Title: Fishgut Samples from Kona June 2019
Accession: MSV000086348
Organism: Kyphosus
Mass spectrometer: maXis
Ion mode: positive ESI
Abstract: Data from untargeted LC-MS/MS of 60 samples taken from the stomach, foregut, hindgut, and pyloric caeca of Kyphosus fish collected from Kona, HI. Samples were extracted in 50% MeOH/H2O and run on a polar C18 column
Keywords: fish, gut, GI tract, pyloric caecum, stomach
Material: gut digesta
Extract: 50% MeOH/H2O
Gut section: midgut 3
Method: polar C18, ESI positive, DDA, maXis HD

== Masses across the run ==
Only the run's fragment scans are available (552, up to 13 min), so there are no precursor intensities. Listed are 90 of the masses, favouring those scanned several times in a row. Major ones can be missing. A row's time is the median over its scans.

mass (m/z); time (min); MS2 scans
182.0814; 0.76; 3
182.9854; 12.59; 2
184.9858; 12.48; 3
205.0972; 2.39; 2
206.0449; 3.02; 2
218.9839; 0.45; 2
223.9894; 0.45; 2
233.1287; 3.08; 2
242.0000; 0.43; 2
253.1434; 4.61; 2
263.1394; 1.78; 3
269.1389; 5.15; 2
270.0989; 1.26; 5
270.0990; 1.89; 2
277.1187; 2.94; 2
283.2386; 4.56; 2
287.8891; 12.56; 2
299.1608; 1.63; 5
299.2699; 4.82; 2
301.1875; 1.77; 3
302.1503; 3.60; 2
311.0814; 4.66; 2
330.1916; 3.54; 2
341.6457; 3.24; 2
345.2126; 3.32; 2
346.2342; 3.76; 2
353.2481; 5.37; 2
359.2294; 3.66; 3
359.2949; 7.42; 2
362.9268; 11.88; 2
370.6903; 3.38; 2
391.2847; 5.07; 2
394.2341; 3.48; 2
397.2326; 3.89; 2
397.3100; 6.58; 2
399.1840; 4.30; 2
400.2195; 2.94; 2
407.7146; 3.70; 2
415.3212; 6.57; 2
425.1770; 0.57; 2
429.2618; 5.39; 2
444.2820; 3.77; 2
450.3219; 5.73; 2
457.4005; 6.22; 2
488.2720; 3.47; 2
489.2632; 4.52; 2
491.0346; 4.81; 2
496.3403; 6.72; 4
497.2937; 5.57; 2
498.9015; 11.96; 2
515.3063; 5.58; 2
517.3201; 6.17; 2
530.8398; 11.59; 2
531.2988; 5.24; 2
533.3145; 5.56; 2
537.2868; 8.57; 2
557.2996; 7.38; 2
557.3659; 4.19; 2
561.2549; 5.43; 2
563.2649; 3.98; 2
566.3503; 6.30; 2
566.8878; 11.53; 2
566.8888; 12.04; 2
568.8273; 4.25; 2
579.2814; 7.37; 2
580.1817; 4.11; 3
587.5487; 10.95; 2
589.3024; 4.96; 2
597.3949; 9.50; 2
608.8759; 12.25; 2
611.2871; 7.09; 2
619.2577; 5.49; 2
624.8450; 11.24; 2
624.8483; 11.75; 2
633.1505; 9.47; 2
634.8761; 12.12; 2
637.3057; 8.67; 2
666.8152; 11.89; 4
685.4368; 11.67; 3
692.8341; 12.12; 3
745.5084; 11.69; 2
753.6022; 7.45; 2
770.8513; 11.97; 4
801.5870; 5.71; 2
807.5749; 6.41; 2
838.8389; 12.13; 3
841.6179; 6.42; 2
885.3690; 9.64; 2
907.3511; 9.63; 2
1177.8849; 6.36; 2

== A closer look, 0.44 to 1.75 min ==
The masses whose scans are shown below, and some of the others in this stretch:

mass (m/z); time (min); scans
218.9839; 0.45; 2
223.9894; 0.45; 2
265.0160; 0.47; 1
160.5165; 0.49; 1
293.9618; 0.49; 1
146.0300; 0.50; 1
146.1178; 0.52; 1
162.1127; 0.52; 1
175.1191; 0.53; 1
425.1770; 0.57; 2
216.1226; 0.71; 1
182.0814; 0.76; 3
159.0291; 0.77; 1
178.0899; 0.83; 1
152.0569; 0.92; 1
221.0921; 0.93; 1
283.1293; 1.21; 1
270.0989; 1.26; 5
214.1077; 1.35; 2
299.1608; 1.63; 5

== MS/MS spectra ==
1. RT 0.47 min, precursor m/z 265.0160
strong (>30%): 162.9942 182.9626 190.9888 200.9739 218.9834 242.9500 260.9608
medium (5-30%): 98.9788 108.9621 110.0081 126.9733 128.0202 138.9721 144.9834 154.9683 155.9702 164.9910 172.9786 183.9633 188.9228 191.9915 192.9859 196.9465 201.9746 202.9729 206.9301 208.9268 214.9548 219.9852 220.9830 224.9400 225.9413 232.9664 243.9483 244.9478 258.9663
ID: Likely inorganic or metal-containing ion.

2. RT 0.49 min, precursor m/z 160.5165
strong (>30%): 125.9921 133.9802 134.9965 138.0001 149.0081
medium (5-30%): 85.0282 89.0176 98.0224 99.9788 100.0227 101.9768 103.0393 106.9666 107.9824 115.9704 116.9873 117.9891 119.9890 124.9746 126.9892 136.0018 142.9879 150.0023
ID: No confident match or formula.

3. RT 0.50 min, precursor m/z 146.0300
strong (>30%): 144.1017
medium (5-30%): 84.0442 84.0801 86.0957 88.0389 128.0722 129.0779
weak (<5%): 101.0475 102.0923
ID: Low-mass fragments fit 88.0389 C3H6NO2+.

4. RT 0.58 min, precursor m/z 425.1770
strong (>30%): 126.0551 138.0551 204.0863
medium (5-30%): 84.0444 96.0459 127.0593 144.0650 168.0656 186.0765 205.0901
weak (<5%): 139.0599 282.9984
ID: [M+H]+ of C16H28N2O11; a weak lead is NAGOS-2, CC(=O)NC1C(O)OC(CO)C(OC2OC(CO)C(O)C(O)C2NC(C)=O)C1O or something close to it. Likely class: Organooxygen compounds.
Annotated peaks:
m/z 84.0444 C4H6NO+
m/z 126.0551 C6H8NO2+
m/z 138.0551 C7H8NO2+
m/z 144.0650 C6H10NO3+
m/z 168.0656 C8H10NO3+
m/z 186.0765 C8H12NO4+
m/z 204.0863 C8H14NO5+
Ranked candidates for C16H28N2O11 [M+H]+:
NAGOS-2, CC(=O)NC1C(O)OC(CO)C(OC2OC(CO)C(O)C(O)C2NC(C)=O)C1O 0.35
GlcpNAc-(1->3)-GalpNAc, CC(=O)NC1C(OC2C(O)C(CO)OC(O)C2NC(C)=O)OC(CO)C(O)C1O 0.20
CC(=O)NC1C(O)OC(COC2OC(CO)C(O)C(O)C2NC(C)=O)C(O)C1O 0.05
alpha-GalpNAc-(1->3)-GalfNAc, CC(=O)NC1C(OC2C(NC(C)=O)C(O)OC2C(O)CO)OC(CO)C(O)C1O 0.04
something else 0.36

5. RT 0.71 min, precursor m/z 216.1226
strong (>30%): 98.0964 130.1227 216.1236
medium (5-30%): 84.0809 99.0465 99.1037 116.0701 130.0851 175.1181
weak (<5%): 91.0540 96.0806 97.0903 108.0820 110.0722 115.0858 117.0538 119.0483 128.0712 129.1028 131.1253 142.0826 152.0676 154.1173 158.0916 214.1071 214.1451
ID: Tentative composition C10H18NO4+.
Annotated peaks:
m/z 84.0809 C5H10N+
m/z 98.0964 C6H12N+
m/z 116.0701 C5H10NO2+
m/z 130.1227 C7H16NO+ loss of C3H2O3
m/z 216.1236 precursor

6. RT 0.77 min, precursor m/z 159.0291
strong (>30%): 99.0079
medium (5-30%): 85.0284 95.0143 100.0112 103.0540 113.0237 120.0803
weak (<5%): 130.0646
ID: Likely formula C6H6O5 ([M+H]+, ion C6H7O5+).
Annotated peaks:
m/z 85.0284 C4H5O2+ loss of C2H2O3
m/z 99.0079 C4H3O3+ loss of C2H4O2
m/z 113.0237 C5H5O3+ loss of CH2O2
Ranked candidates for C6H6O5 [M+H]+:
Maleylacetic acid, O=C(O)C=CC(=O)CC(=O)O 0.40
something else 0.60

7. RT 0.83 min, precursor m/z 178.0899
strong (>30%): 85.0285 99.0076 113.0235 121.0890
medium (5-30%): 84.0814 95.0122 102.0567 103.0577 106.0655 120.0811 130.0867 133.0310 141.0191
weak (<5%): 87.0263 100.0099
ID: Losses from the precursor: C2H7N to 133.0310, CH4S to 130.0867. Low-mass fragments fit 130.0867 C6H12NO2+, 84.0814 C5H10N+.

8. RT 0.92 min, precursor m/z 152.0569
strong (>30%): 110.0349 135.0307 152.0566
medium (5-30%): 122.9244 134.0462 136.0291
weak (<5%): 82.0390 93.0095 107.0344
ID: Composition C5H6N5O+; not identified further. Likely class: Imidazopyrimidines.
Annotated peaks:
m/z 107.0344 C4H3N4+ loss of CH3NO
m/z 110.0349 C4H4N3O+ loss of CH2N2
m/z 134.0462 C5H4N5+ loss of H2O
m/z 135.0307 C5H3N4O+ loss of NH3
m/z 152.0566 precursor

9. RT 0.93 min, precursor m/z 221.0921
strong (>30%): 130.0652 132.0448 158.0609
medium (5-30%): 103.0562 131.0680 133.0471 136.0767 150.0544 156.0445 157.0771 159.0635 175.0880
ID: Composition C11H13N2O3+; not identified further. This ion alone may not settle the call.
Annotated peaks:
m/z 130.0652 C9H8N+ loss of C2H5NO3
m/z 132.0448 C8H6NO+ loss of C3H7NO2
m/z 136.0767 C8H10NO+ loss of C3H3NO2
m/z 150.0544 C8H8NO2+ loss of C3H5NO
m/z 156.0445 C10H6NO+
m/z 157.0771 C10H9N2+ loss of CH2O2 + H2O
m/z 158.0609 C10H8NO+ loss of CH5NO2

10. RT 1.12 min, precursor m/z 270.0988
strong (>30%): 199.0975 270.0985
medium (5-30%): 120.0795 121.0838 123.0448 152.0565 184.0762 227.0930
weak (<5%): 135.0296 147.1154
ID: Likely formula C13H11N5O2 ([M+H]+, ion C13H12N5O2+).
Annotated peaks:
m/z 123.0448 C7H7O2+
m/z 135.0296 C5H3N4O+
m/z 152.0565 C5H6N5O+
m/z 199.0975 C11H11N4+ loss of C2HNO2
m/z 227.0930 C12H11N4O+ loss of HNCO
m/z 270.0985 precursor
Ranked candidates for C13H11N5O2 [M+H]+:
O=c1[nH]cc(-c2cc(C3CC3)c3nccn3n2)c(=O)[nH]1 0.16
8-(2,3-dihydro-1H-indol-6-yl)-3,7-dihydropurine-2,6-dione, O=c1[nH]c(=O)c2[nH]c(-c3ccc4c(c3)NCC4)nc2[nH]1 0.05
O=c1[nH]cc(-c2ccc3nc(C4CC4)cn3n2)c(=O)[nH]1 0.04
something else 0.75

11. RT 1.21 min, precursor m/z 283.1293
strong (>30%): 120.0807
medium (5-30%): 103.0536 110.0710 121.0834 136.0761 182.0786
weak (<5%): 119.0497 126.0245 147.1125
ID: Likely formula C13H18N2O5 ([M+H]+, ion C13H19N2O5+). Likely class: Carboxylic acids and derivatives.
Annotated peaks:
m/z 103.0536 C8H7+
m/z 119.0497 C8H7O+
m/z 120.0807 C8H10N+
m/z 136.0761 C8H10NO+
m/z 147.1125 C6H15N2O2+
Ranked candidates for C13H18N2O5 [M+H]+:
Thr-Tyr, CC(O)C(N)C(=O)NC(Cc1ccc(O)cc1)C(=O)O 0.11
something else 0.89

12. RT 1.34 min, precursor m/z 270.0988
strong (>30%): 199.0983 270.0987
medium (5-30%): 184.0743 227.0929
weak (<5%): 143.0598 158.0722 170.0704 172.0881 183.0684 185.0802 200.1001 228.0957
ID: Likely formula C13H11N5O2 ([M+H]+, ion C13H12N5O2+).
Annotated peaks:
m/z 158.0722 C9H8N3+
m/z 199.0983 C11H11N4+ loss of C2HNO2
m/z 227.0929 C12H11N4O+ loss of HNCO
m/z 270.0987 precursor
Ranked candidates for C13H11N5O2 [M+H]+:
Cn1c(=O)[nH]c(=O)c2c1nc1n2Cc2ccccc2N1 (in silico) 0.06
Cn1c(=O)[nH]c(=O)c2c1nc1n(C)c3ccccc3n21 (in silico) 0.06
O=c1[nH]cc(-c2cc(C3CC3)c3nccn3n2)c(=O)[nH]1 0.04
something else 0.84

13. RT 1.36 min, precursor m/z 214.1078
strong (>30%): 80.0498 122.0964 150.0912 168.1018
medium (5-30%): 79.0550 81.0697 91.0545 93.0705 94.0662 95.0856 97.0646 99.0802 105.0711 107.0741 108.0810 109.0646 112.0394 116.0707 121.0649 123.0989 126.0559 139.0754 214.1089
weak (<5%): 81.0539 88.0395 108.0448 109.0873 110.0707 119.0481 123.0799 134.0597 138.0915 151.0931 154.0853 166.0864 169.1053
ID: Level 3: C10H15NO4 | [M+H]+ | kainic acid or isomer | C=C(C)C1CNC(C(=O)O)C1CC(=O)O. (Organic acids and derivatives / Carboxylic acids and derivatives).
Annotated peaks:
m/z 79.0550 C6H7+
m/z 80.0498 C5H6N+
m/z 81.0697 C6H9+
m/z 88.0395 C3H6NO2+
m/z 93.0705 C7H9+
m/z 95.0856 C7H11+
m/z 97.0646 C6H9O+
m/z 99.0802 C6H11O+
m/z 108.0448 C6H6NO+
m/z 108.0810 C7H10N+
m/z 109.0646 C7H9O+
m/z 112.0394 C5H6NO2+
m/z 121.0649 C8H9O+ loss of C2H7NO3
m/z 122.0964 C8H12N+ loss of C2H4O4
m/z 123.0799 C8H11O+ loss of C2H5NO3
m/z 126.0559 C6H8NO2+ loss of C4H8O2
m/z 138.0915 C8H12NO+ loss of C2H4O3
m/z 139.0754 C8H11O2+ loss of C2H5NO2
m/z 150.0912 C9H12NO+ loss of CH2O2 + H2O
m/z 168.1018 C9H14NO2+ loss of CH2O2
m/z 214.1089 precursor

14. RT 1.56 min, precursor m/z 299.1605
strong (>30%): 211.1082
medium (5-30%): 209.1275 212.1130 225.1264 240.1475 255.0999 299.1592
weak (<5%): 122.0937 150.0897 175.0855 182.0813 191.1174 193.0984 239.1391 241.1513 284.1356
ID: Tentative composition C14H23N2O5+.
Annotated peaks:
m/z 209.1275 C11H17N2O2+ loss of C3H6O3
m/z 211.1082 C10H15N2O3+ loss of C4H8O2
m/z 240.1475 C12H20N2O3+•
m/z 299.1592 precursor

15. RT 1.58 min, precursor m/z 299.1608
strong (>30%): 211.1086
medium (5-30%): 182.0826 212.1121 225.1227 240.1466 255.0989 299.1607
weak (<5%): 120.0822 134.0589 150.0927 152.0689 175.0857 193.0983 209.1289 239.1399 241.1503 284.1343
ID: Tentative composition C14H23N2O5+.
Annotated peaks:
m/z 209.1289 C11H17N2O2+ loss of C3H6O3
m/z 211.1086 C10H15N2O3+ loss of C4H8O2
m/z 225.1227 C11H17N2O3+ loss of C3H6O2
m/z 240.1466 C12H20N2O3+•
m/z 255.0989 C11H15N2O5+ loss of C3H8
m/z 299.1607 precursor

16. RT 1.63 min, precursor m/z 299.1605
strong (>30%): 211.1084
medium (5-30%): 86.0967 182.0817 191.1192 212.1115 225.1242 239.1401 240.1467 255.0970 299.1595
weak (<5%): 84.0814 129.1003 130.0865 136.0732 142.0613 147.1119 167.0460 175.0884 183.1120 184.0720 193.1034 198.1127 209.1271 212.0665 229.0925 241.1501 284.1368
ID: Tentative composition C14H23N2O5+.
Annotated peaks:
m/z 86.0967 C5H12N+
m/z 167.0460 C7H7N2O3+
m/z 182.0817 C9H12NO3+
m/z 211.1084 C10H15N2O3+ loss of C4H8O2
m/z 225.1242 C11H17N2O3+ loss of C3H6O2
m/z 239.1401 C12H19N2O3+ loss of C2H4O2
m/z 240.1467 C12H20N2O3+•
m/z 255.0970 C11H15N2O5+ loss of C3H8
m/z 299.1595 precursor

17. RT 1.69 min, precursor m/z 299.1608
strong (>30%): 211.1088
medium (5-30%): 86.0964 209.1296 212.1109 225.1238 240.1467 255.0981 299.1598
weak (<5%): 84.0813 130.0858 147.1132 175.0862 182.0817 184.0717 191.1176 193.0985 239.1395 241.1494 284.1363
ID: Tentative composition C14H23N2O5+.
Annotated peaks:
m/z 86.0964 C5H12N+
m/z 182.0817 C9H12NO3+
m/z 191.1176 C11H15N2O+
m/z 211.1088 C10H15N2O3+ loss of C4H8O2
m/z 225.1238 C11H17N2O3+ loss of C3H6O2
m/z 240.1467 C12H20N2O3+•
m/z 255.0981 C11H15N2O5+ loss of C3H8
m/z 299.1598 precursor

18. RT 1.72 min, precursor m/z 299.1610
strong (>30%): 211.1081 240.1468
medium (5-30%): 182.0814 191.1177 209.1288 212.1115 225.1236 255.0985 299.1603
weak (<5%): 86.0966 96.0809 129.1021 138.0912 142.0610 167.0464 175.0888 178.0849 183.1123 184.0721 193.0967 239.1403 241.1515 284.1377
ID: Tentative composition C14H23N2O5+.
Annotated peaks:
m/z 86.0966 C5H12N+
m/z 182.0814 C9H12NO3+
m/z 191.1177 C11H15N2O+
m/z 209.1288 C11H17N2O2+ loss of C3H6O3
m/z 211.1081 C10H15N2O3+ loss of C4H8O2
m/z 225.1236 C11H17N2O3+ loss of C3H6O2
m/z 240.1468 C12H20N2O3+•
m/z 255.0985 C11H15N2O5+ loss of C3H8
m/z 299.1603 precursor

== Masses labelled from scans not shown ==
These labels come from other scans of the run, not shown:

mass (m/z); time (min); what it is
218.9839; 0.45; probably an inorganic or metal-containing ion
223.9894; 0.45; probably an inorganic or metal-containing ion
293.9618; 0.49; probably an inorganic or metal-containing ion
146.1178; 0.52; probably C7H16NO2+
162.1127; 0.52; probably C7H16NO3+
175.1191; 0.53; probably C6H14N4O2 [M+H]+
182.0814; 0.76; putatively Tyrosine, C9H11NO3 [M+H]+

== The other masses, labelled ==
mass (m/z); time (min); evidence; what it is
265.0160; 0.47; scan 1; probably an inorganic or metal-containing ion
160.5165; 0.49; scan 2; unlabelled
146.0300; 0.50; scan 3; unlabelled
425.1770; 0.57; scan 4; tentatively NAGOS-2 or an isomer, C16H28N2O11 [M+H]+
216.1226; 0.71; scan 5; tentatively C10H18NO4+
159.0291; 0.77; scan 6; probably C6H6O5 [M+H]+
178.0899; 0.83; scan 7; unlabelled
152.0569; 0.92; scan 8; C5H6N5O+
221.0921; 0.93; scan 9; probably C11H13N2O3+
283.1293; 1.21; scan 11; probably C13H18N2O5 [M+H]+
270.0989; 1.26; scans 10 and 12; probably C13H11N5O2 [M+H]+
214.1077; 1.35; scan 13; tentatively kainic acid or an isomer, C10H15NO4 [M+H]+
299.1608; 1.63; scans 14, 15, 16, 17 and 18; tentatively C14H23N2O5+